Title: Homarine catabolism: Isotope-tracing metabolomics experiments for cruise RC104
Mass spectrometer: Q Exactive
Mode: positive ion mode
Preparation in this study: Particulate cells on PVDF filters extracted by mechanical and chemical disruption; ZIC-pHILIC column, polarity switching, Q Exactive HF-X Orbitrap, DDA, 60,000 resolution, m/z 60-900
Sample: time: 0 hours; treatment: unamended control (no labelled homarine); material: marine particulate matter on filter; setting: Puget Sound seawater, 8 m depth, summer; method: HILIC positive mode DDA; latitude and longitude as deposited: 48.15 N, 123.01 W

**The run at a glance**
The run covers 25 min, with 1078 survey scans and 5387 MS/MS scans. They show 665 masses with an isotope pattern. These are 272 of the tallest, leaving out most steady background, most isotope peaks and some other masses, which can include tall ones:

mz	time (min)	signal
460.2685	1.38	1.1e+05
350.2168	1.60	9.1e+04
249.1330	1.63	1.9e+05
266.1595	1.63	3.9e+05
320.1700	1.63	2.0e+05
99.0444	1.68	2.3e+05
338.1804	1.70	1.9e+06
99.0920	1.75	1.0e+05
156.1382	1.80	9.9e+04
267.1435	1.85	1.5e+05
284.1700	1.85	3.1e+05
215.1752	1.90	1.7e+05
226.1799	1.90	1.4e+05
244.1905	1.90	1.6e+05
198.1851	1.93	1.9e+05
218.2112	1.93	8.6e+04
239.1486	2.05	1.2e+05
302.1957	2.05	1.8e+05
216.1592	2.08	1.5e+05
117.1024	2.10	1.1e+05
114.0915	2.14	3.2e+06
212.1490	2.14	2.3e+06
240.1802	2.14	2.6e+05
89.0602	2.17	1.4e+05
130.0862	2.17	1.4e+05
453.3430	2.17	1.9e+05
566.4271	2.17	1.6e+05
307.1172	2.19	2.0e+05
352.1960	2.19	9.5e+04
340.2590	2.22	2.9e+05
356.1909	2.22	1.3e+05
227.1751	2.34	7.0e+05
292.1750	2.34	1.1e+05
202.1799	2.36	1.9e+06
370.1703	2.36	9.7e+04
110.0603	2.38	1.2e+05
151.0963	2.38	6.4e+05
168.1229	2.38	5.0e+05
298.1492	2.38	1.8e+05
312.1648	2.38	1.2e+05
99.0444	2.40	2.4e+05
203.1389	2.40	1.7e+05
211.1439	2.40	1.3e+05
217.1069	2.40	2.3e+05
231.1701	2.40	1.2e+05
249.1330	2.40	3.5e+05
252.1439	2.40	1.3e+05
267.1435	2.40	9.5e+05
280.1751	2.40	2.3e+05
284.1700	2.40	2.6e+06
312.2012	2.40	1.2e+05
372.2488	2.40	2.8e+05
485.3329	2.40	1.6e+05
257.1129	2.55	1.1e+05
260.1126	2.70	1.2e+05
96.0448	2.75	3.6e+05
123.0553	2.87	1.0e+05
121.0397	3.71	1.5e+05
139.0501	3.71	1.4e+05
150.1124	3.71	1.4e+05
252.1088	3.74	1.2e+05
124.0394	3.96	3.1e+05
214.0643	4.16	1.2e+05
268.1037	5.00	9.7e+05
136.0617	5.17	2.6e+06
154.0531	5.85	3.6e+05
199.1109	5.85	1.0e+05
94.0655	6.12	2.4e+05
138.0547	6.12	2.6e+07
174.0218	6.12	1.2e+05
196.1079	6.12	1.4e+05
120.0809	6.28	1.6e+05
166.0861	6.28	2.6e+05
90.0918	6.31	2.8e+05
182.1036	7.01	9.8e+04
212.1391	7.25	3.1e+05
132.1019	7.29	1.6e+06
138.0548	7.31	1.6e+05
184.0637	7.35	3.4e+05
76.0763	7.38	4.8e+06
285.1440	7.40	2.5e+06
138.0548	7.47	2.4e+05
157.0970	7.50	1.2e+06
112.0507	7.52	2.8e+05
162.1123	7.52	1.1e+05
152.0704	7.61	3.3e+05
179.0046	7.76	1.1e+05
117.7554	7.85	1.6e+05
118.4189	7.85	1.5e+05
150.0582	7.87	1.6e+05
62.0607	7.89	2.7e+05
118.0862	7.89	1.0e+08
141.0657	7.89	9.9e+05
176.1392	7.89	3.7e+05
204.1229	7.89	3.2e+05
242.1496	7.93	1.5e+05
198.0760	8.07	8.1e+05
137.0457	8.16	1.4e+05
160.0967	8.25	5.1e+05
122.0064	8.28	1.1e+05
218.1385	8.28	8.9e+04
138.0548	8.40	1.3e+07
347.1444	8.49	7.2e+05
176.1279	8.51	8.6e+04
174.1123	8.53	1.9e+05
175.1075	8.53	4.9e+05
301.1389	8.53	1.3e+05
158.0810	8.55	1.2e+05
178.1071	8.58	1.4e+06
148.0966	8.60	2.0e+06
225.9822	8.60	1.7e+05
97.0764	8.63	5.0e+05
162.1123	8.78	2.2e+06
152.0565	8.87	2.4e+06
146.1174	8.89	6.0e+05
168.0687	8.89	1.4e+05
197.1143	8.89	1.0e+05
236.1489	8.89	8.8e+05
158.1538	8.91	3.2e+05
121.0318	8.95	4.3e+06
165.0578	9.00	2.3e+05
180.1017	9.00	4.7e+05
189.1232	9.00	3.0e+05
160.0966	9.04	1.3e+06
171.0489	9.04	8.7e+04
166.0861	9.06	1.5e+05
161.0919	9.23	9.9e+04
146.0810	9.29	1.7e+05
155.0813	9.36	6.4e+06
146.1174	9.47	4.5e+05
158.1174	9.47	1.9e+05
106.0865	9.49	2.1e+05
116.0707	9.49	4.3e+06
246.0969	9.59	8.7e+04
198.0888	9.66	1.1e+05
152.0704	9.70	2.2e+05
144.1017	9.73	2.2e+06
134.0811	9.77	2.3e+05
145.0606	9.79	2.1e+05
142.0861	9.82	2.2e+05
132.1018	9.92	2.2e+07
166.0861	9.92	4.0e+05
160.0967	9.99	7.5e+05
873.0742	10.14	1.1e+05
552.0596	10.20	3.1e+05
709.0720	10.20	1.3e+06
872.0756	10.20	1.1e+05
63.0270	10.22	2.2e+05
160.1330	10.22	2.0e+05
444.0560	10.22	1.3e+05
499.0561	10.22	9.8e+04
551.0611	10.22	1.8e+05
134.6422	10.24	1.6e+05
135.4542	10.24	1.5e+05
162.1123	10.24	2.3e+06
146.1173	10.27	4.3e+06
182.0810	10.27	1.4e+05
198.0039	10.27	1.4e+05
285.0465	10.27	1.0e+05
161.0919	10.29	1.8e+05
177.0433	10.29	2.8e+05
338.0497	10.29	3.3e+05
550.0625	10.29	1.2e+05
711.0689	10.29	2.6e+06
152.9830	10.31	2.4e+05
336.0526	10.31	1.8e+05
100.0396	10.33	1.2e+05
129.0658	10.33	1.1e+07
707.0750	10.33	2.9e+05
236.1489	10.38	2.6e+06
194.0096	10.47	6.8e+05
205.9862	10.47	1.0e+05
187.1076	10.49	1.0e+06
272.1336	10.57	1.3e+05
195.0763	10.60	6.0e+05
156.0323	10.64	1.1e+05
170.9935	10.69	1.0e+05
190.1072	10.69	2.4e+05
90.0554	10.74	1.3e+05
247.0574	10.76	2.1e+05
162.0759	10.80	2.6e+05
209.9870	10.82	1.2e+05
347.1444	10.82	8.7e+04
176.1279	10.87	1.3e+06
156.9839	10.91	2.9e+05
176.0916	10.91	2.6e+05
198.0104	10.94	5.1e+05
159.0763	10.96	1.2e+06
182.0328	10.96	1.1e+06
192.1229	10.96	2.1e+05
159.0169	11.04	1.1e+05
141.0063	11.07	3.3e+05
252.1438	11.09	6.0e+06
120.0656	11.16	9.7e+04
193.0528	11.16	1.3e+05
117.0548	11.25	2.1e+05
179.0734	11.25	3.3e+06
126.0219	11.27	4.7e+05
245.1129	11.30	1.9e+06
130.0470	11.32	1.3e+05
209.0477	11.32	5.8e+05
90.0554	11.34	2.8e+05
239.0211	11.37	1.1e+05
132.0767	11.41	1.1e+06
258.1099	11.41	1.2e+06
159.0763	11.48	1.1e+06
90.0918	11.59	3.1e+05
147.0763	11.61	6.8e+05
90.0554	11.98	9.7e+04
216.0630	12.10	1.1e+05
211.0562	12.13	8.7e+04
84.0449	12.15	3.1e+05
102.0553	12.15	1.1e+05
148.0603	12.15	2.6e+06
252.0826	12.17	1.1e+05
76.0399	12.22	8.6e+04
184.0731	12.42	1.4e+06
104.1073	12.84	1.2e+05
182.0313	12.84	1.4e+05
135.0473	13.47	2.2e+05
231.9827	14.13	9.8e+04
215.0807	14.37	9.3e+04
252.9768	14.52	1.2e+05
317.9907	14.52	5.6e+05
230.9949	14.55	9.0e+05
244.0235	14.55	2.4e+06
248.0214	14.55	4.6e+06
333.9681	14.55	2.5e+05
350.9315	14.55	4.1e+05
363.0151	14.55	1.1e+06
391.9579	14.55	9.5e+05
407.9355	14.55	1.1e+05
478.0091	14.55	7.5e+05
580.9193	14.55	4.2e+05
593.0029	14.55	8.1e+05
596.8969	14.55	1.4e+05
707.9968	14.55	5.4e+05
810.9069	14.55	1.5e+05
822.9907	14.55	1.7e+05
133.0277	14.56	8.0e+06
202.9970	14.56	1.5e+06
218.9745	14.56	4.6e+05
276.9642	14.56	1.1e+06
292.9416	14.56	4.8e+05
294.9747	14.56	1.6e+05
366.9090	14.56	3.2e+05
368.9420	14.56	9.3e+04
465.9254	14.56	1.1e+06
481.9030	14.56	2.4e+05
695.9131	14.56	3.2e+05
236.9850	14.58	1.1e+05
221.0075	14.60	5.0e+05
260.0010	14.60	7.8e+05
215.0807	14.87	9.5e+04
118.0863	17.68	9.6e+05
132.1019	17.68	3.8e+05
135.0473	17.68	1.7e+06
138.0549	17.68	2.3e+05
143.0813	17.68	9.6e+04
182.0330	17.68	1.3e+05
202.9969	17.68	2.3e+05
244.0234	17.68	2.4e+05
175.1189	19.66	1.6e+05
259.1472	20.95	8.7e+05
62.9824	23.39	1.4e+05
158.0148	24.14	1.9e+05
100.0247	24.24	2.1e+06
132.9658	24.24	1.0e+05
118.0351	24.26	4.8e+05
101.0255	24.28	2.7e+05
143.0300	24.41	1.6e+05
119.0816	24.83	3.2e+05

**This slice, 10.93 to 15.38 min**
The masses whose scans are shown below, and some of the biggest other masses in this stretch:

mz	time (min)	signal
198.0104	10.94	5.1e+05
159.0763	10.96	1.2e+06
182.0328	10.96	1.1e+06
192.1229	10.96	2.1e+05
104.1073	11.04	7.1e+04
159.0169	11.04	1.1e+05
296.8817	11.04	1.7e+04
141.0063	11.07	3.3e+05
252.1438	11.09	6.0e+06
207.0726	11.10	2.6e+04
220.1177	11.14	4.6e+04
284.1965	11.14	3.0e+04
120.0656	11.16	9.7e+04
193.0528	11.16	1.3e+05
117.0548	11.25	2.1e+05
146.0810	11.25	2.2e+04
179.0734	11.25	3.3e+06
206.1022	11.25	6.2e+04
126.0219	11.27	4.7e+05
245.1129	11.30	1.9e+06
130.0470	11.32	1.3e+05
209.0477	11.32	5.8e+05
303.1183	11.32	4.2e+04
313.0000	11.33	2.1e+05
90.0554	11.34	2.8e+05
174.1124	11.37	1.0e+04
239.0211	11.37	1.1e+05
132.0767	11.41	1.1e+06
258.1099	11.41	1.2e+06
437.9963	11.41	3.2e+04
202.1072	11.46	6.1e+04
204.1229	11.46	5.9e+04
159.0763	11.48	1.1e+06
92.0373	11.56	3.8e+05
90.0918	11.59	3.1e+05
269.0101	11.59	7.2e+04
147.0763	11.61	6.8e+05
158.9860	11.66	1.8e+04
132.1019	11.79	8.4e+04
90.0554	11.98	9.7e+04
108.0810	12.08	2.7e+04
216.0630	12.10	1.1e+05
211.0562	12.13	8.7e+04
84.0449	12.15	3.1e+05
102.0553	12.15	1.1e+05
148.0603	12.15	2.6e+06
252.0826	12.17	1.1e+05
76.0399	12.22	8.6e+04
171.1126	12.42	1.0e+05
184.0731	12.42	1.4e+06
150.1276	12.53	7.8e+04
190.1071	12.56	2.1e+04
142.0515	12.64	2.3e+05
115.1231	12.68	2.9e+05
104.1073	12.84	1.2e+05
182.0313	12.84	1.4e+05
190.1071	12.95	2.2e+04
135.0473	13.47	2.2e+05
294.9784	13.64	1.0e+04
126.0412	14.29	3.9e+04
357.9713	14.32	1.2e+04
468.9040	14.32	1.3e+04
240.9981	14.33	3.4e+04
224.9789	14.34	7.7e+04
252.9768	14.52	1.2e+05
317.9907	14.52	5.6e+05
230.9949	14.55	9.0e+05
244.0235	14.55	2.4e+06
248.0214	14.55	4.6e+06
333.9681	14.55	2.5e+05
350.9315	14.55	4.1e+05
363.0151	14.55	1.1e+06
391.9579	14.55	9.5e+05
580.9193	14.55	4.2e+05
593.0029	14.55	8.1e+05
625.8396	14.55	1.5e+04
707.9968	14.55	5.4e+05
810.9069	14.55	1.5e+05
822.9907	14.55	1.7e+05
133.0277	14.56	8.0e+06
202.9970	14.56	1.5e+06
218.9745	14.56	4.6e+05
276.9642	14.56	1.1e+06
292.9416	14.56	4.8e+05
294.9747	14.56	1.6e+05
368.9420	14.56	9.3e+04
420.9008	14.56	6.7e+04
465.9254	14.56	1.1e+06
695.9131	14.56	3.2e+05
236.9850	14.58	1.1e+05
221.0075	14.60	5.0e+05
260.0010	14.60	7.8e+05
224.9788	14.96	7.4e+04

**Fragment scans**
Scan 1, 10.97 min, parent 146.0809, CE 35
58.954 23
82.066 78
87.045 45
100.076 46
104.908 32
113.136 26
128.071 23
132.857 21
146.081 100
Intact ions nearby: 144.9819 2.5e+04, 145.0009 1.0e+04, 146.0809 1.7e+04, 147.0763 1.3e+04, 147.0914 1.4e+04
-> C6H12NO3+; most likely C6H11NO3 as [M+H]+. No structure assigned. Estimated probability 0.92. Class: Carboxylic acids and derivatives.
Ranked candidates for C6H11NO3 [M+H]+:
  10% O=C(O)C1CCC(O)CN1
  7% O=C(O)C1CC(O)CCN1
  83% not listed
Peaks:
  82.066 C5H8N+ (CH2O2 + H2O lost)
  87.045 C4H7O2+ (C2H5NO lost)
  100.076 C5H10NO+ (CH2O2 lost)
  128.071 C6H10NO2+ (H2O lost)
  146.081 C6H12NO3+ (precursor)

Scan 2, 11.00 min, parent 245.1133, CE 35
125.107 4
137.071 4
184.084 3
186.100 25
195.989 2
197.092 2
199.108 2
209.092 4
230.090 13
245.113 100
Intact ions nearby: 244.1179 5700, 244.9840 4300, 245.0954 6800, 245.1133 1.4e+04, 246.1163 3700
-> [M+H]+ of C10H16N2O5, probably Palythine, COC1=C(NCC(=O)O)CC(O)(CO)CC1=N. Estimated probability 0.77. Class: Carboxylic acids and derivatives.
Ranked candidates for C10H16N2O5 [M+H]+:
  77% Palythine, COC1=C(NCC(=O)O)CC(O)(CO)CC1=N
  23% not listed
Peaks:
  125.107 C7H13N2+
  137.071 C7H9N2O+
  184.084 C8H12N2O3+•
  197.092 C9H13N2O3+ (CH4O2 lost)
  199.108 C9H15N2O3+ (CH2O2 lost)
  209.092 C10H13N2O3+ (2 H2O lost)
  230.090 C9H14N2O5+•
  245.113 C10H17N2O5+ (precursor)

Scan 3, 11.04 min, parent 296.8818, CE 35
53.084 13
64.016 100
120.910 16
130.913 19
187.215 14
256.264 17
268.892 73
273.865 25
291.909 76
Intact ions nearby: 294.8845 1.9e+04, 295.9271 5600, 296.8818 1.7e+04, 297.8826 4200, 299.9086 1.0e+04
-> Reads as inorganic or metal-containing ion. Estimated probability 0.80.

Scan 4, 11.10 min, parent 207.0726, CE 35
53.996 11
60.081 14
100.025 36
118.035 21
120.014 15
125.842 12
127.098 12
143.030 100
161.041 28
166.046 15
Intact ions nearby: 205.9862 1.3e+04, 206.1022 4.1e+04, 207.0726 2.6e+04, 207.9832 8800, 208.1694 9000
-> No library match. Formula: undetermined.

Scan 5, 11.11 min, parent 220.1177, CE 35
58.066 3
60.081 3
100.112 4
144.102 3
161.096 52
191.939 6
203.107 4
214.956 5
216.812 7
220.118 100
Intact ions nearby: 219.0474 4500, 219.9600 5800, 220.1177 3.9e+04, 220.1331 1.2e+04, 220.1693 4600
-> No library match. Formula: undetermined. Small ions: 144.102 C7H14NO2+, 100.112 C6H14N+.

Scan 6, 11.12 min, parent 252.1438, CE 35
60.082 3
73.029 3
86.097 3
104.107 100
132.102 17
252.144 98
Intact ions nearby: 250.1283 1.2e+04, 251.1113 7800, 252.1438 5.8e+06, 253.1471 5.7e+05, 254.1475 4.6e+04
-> Best ion formula, uncertain: C10H22NO6+. Estimated probability 0.80.
Peaks:
  104.107 C5H14NO+
  132.102 C6H14NO2+
  252.144 C10H22NO6+ (precursor)

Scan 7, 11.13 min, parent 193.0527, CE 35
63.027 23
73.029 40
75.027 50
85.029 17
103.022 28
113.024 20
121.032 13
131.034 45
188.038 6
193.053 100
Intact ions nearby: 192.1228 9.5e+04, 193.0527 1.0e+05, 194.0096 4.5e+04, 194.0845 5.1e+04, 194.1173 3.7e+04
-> The ion is C7H13O4S+. Estimated probability 0.97.
Peaks:
  63.027 C2H7S+
  73.029 C3H5O2+
  75.027 C3H7S+
  85.029 C4H5O2+
  103.022 C4H7OS+ (C3H6O3 lost)
  113.024 C5H5O3+
  121.032 C4H9O2S+ (C3H4O2 lost)
  131.034 C5H7O4+ (C2H6S lost)
  193.053 C7H13O4S+ (precursor)

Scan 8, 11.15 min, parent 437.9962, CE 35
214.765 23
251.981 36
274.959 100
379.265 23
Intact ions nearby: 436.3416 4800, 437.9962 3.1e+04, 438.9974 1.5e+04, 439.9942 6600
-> Reads as inorganic or metal-containing ion. Estimated probability 0.65.

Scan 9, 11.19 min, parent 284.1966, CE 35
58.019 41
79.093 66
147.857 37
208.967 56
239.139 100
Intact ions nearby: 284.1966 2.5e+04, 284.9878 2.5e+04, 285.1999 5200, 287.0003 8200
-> Best ion formula, uncertain: C14H26N3O3+.

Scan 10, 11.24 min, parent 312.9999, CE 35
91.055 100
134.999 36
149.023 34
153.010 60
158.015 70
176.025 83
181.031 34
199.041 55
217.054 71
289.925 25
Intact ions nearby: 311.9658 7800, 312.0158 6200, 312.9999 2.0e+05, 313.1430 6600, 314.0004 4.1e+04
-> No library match. Formula: undetermined. Small ions: 149.023 C8H5O3+, 91.055 C7H7+. Commonly read as 149.023 (phthalate), 91.055 (benzyl or tropylium), though other structures fit.

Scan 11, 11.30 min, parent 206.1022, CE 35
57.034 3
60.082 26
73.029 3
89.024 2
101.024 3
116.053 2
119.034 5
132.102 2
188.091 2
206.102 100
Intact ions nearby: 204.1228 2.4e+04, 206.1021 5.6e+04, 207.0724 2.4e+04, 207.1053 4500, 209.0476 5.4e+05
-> The ion is C8H16NO5+. Estimated probability 0.99.
Peaks:
  57.034 C3H5O+
  60.082 C3H10N+
  73.029 C3H5O2+
  89.024 C3H5O3+
  101.024 C4H5O3+
  119.034 C4H7O4+ (C4H9NO lost)
  132.102 C6H14NO2+ (C2H2O3 lost)
  188.091 C8H14NO4+ (H2O lost)
  206.102 C8H16NO5+ (precursor)

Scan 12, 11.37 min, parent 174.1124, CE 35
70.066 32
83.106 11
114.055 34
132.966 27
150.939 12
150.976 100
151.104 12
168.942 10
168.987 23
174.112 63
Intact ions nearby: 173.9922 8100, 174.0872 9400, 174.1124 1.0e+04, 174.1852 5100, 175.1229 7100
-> Best ion formula, uncertain: C8H16NO3+. The spectrum may be mixed.

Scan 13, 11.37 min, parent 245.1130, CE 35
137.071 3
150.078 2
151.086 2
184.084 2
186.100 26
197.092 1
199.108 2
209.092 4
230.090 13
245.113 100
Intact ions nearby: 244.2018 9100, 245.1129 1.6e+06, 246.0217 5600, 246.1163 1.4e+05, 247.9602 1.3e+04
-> The ion is C10H17N2O5+. Estimated probability 1.00. Class: Carboxylic acids and derivatives.
Peaks:
  137.071 C7H9N2O+
  151.086 C8H11N2O+ (C2H6O4 lost)
  197.092 C9H13N2O3+ (CH4O2 lost)
  199.108 C9H15N2O3+ (CH2O2 lost)
  209.092 C10H13N2O3+ (2 H2O lost)
  230.090 C9H14N2O5+•
  245.113 C10H17N2O5+ (precursor)

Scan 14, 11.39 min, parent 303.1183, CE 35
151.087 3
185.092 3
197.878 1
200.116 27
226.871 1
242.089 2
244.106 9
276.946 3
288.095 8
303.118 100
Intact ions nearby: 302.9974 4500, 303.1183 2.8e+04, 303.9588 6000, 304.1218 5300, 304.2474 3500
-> C12H19N2O7+; most likely C12H18N2O7 as [M+H]+. No structure assigned. Estimated probability 0.98. Class: Carboxylic acids and derivatives.
Ranked candidates for C12H18N2O7 [M+H]+:
  35% Mycosporine-2-glycine, COC1=C(NCC(=O)O)CC(O)(CO)CC1=NCC(=O)O
  5% CNC1=C(OC)C(=NC(C(=O)O)C(=O)O)CC(O)(CO)C1 (in silico)
  3% CCN=C1CC(O)(C(=O)O)C(O)C(NCC(=O)O)=C1OC (in silico)
  57% not listed
Peaks:
  151.087 C8H11N2O+
  185.092 C8H13N2O3+
  244.106 C10H16N2O5+•
  288.095 C11H16N2O7+•
  303.118 C12H19N2O7+ (precursor)

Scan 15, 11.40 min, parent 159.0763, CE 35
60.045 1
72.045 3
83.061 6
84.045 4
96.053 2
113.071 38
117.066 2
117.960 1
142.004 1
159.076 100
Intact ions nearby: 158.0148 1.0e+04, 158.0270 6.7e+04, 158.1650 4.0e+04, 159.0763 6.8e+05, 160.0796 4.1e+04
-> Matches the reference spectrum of 5-hydroxyectoine. Formula C6H10N2O3, ion [M+H]+, structure CC1=NC(C(=O)O)C(O)CN1. Belongs to Organic acids and derivatives / Carboxylic acids and derivatives.
Peaks:
  60.045 C2H6NO+ (C4H5NO2 lost)
  72.045 C3H6NO+ (C3H5NO2 lost)
  83.061 C4H7N2+ (C2H4O3 lost)
  84.045 C4H6NO+ (C2H5NO2 lost)
  113.071 C5H9N2O+ (CH2O2 lost)
  117.066 C4H9N2O2+ (C2H2O lost)
  159.076 C6H11N2O3+ (precursor)

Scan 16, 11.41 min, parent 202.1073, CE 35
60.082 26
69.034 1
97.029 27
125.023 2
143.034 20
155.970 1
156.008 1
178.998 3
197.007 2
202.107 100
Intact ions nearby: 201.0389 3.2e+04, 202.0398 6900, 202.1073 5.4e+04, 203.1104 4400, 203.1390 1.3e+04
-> The ion is C9H16NO4+. Estimated probability 0.99.
Ranked candidates:
  18% [(2R,3R)-2,3-dicarboxycyclopropyl]methyl-trimethylazanium, C[N+](C)(C)CC1C(C(=O)[O-])C1C(=O)O as [M+H]+
  4% C[N+](C)(C)CCC(=CC(=O)O)C(=O)O as [M]+ (in silico)
  78% not listed
Peaks:
  60.082 C3H10N+
  69.034 C4H5O+
  97.029 C5H5O2+
  125.023 C6H5O3+
  143.034 C6H7O4+ (C3H9N lost)
  202.107 C9H16NO4+ (precursor)

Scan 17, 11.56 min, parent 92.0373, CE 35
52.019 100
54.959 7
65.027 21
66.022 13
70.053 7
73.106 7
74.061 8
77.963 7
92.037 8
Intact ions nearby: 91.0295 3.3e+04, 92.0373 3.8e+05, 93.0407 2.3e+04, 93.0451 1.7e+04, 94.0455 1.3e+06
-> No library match. Formula: undetermined. Mass differences fit HCN to 65.027.

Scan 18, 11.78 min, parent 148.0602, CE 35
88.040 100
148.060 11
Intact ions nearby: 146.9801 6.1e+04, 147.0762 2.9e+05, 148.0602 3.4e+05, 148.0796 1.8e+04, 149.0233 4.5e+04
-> C5H10NO4+; most likely C5H9NO4 as [M+H]+. No structure assigned. Estimated probability 0.99.
Ranked candidates for C5H9NO4 [M+H]+:
  10% 3-Aminopentanedioic acid, NC(CC(=O)O)CC(=O)O
  6% N-methyl-d-aspartic acid, CNC(CC(=O)O)C(=O)O
  84% not listed
Peaks:
  88.040 C3H6NO2+ (C2H4O2 lost)
  148.060 C5H10NO4+ (precursor)

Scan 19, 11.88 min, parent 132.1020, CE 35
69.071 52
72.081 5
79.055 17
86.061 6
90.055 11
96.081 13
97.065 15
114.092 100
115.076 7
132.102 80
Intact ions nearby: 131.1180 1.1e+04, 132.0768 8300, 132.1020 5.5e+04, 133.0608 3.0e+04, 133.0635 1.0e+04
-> Level 3: C6H13NO2 | [M+H]+ | Aminocaproic acid or isomer | NCCCCCC(=O)O. (Fatty Acyls).
Peaks:
  69.071 C5H9+ (CH5NO2 lost)
  79.055 C6H7+ (2 H2O + NH3 lost)
  96.081 C6H10N+ (2 H2O lost)
  97.065 C6H9O+ (H2O + NH3 lost)
  114.092 C6H12NO+ (H2O lost)
  115.076 C6H11O2+ (NH3 lost)
  132.102 C6H14NO2+ (precursor)

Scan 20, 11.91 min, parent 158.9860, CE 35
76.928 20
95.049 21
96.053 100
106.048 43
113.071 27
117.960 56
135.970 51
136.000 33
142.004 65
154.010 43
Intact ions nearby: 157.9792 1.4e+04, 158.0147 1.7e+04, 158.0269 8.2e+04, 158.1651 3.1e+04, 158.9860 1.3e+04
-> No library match. Formula: undetermined. The spectrum may be mixed.

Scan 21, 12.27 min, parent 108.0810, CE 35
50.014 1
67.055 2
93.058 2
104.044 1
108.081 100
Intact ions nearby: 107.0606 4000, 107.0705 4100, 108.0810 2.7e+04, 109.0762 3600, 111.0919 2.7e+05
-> The ion is C7H10N+. Estimated probability 0.92.
Peaks:
  67.055 C5H7+ (C2H3N lost)
  93.058 C6H7N+•
  108.081 C7H10N+ (precursor)

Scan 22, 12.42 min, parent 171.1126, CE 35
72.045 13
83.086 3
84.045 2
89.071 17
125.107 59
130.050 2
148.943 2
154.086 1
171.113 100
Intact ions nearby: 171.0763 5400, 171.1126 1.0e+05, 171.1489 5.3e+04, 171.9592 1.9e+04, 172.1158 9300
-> C8H15N2O2+; most likely C8H14N2O2 as [M+H]+. No structure assigned. Estimated probability 0.85. Class: Carboxylic acids and derivatives.
Peaks:
  72.045 C3H6NO+ (C5H9NO lost)
  83.086 C6H11+ (C2H4N2O2 lost)
  89.071 C3H9N2O+ (C5H6O lost)
  125.107 C7H13N2+ (CH2O2 lost)
  171.113 C8H15N2O2+ (precursor)

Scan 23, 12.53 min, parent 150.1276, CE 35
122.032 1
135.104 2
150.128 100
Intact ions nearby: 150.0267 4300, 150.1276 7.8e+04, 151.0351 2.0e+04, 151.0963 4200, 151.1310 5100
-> The ion is C10H16N+. Estimated probability 0.97.
Peaks:
  135.104 C9H13N+•
  150.128 C10H16N+ (precursor)

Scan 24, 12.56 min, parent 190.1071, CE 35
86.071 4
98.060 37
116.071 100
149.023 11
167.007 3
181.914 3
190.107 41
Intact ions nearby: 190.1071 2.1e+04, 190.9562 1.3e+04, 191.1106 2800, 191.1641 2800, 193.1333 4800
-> The ion is C8H16NO4+. Estimated probability 1.00. Class: Carboxylic acids and derivatives.
Peaks:
  98.060 C5H8NO+ (C3H8O3 lost)
  116.071 C5H10NO2+ (C3H6O2 lost)
  190.107 C8H16NO4+ (precursor)

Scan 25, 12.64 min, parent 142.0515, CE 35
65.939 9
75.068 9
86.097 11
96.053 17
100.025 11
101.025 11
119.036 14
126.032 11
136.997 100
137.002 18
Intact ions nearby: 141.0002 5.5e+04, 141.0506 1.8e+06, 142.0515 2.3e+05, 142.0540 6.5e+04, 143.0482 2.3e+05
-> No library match. Formula: undetermined.

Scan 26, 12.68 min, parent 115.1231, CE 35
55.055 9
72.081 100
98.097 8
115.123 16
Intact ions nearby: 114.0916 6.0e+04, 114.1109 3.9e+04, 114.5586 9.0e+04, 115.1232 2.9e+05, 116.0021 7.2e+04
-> C6H15N2+; most likely C6H14N2 as [M+H]+. No structure assigned. Estimated probability 0.74.
Ranked candidates for C6H14N2 [M+H]+:
  5% 2,4,5-trimethylimidazolidine, CC1NC(C)C(C)N1
  4% 2-methyl-1,3-diazepane, CC1NCCCCN1
  4% N'-ethenylbutane-1,4-diamine, C=CNCCCCN
  3% 2-(aziridin-1-yl)-2-methylpropan-1-amine, CC(C)(CN)N1CC1
  84% not listed
Peaks:
  55.055 C4H7+ (C2H8N2 lost)
  72.081 C4H10N+ (C2H5N lost)
  98.097 C6H12N+ (NH3 lost)
  115.123 C6H15N2+ (precursor)

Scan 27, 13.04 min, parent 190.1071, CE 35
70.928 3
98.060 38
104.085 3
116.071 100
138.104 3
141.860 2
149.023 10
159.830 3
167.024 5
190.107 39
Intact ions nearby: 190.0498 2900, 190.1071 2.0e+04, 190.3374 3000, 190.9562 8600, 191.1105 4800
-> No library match. Formula: undetermined. Small ions: 116.071 C5H10NO2+, 98.060 C5H8NO+.

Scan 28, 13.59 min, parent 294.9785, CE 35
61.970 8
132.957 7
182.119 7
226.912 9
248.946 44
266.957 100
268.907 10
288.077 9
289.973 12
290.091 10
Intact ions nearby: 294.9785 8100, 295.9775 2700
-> Reads as inorganic or metal-containing ion. Estimated probability 0.80.

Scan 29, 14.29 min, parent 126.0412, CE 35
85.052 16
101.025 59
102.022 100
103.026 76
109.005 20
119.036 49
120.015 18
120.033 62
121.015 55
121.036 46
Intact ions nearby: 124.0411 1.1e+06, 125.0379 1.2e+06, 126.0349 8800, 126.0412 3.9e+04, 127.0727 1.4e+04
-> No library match. Formula: undetermined.

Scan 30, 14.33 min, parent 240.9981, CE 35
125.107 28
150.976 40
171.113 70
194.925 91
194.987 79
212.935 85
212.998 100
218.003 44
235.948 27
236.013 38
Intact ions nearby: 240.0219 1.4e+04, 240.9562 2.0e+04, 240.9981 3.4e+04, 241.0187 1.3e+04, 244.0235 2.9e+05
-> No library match. Formula: undetermined. The spectrum may be mixed.

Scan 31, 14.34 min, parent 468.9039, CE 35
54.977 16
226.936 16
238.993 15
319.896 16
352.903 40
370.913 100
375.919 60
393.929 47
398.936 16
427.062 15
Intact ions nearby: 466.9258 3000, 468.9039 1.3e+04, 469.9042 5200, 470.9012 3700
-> Reads as inorganic or metal-containing ion. Estimated probability 0.80.

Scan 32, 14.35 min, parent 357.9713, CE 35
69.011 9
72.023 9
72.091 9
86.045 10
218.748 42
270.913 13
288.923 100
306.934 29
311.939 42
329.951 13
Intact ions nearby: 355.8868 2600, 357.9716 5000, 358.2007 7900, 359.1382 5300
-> Reads as inorganic or metal-containing ion. Estimated probability 0.65. The spectrum may be mixed.

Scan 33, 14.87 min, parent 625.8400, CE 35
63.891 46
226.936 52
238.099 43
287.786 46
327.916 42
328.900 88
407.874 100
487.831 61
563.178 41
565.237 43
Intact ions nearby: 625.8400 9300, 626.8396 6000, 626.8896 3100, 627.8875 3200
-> Reads as inorganic or metal-containing ion. Estimated probability 0.65.

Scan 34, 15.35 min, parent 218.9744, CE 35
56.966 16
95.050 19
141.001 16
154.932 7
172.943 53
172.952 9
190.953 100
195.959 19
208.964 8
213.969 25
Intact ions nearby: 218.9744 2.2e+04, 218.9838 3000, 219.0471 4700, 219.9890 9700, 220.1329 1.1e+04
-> Reads as inorganic or metal-containing ion. Estimated probability 0.80.

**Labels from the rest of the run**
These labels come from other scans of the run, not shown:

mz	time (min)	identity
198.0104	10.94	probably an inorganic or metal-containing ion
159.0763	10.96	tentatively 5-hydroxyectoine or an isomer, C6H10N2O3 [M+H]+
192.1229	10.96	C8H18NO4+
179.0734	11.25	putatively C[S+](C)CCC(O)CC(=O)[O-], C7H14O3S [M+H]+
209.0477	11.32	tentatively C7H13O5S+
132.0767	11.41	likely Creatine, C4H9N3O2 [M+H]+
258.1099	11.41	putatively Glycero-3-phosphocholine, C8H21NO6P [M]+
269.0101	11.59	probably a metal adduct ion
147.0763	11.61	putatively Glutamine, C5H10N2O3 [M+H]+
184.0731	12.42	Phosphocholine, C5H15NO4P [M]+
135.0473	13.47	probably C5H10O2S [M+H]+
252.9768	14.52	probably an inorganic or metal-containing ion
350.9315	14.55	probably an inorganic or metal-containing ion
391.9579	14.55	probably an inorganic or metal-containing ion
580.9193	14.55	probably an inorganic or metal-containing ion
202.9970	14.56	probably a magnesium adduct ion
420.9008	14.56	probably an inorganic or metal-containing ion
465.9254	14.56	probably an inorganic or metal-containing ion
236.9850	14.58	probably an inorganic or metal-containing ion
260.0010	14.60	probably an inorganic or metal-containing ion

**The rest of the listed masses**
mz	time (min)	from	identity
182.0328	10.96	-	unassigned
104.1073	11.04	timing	probably an in-source fragment of the molecule that gives 252.1438 (tentatively C10H22NO6+)
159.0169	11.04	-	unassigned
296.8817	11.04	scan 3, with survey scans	probably an isotope peak of 294.8846
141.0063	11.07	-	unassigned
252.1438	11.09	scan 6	tentatively C10H22NO6+
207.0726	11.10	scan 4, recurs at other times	unassigned (perhaps background, or a peak's tail)
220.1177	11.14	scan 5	unassigned
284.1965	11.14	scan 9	tentatively C14H26N3O3+
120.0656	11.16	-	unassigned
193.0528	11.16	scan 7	C7H13O4S+
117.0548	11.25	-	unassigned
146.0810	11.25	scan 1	probably C6H11NO3 [M+H]+
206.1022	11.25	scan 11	C8H16NO5+
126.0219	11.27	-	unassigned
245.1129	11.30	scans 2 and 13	likely Palythine, C10H16N2O5 [M+H]+
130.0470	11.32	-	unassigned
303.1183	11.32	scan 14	probably C12H18N2O7 [M+H]+
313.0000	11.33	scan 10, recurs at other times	unassigned (perhaps background, or a peak's tail)
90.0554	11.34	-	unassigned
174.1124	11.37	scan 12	tentatively C8H16NO3+ (the spectrum may be mixed)
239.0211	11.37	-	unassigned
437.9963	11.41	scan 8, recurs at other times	probably an inorganic or metal-containing ion (perhaps background, or a peak's tail)
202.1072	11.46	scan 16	C9H16NO4+
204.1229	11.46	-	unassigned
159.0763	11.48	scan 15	putatively 5-hydroxyectoine, C6H10N2O3 [M+H]+
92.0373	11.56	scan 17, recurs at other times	unassigned (perhaps background, or a peak's tail)
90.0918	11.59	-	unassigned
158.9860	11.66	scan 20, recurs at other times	unassigned (perhaps background, or a peak's tail)
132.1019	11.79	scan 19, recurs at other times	tentatively Aminocaproic acid or an isomer, C6H13NO2 [M+H]+ (perhaps background, or a peak's tail)
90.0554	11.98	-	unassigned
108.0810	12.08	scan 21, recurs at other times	C7H10N+ (perhaps background, or a peak's tail)
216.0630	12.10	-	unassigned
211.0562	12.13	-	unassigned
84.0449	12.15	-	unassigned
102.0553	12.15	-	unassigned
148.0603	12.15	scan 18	probably C5H9NO4 [M+H]+
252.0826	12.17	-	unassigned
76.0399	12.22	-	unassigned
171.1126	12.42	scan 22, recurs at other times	probably C8H14N2O2 [M+H]+ (perhaps background, or a peak's tail)
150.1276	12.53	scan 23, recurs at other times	C10H16N+ (perhaps background, or a peak's tail)
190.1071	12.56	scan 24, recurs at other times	C8H16NO4+ (perhaps background, or a peak's tail)
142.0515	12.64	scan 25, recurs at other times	unassigned (perhaps background, or a peak's tail)
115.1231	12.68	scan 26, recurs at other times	probably C6H14N2 [M+H]+ (perhaps background, or a peak's tail)
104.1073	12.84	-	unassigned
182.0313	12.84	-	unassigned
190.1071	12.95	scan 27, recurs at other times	unassigned (perhaps background, or a peak's tail)
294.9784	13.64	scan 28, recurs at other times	probably an inorganic or metal-containing ion (perhaps background, or a peak's tail)
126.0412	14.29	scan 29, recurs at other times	unassigned (perhaps background, or a peak's tail)
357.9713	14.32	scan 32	probably an inorganic or metal-containing ion
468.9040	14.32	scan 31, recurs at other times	probably an inorganic or metal-containing ion (perhaps background, or a peak's tail)
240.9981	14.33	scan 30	unassigned
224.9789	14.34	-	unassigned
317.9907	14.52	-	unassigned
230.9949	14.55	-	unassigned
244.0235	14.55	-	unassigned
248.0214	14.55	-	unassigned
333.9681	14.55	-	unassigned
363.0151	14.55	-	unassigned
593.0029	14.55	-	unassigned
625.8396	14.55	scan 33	probably an inorganic or metal-containing ion
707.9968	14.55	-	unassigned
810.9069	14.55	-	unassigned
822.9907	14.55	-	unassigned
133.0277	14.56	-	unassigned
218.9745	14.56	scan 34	probably an inorganic or metal-containing ion
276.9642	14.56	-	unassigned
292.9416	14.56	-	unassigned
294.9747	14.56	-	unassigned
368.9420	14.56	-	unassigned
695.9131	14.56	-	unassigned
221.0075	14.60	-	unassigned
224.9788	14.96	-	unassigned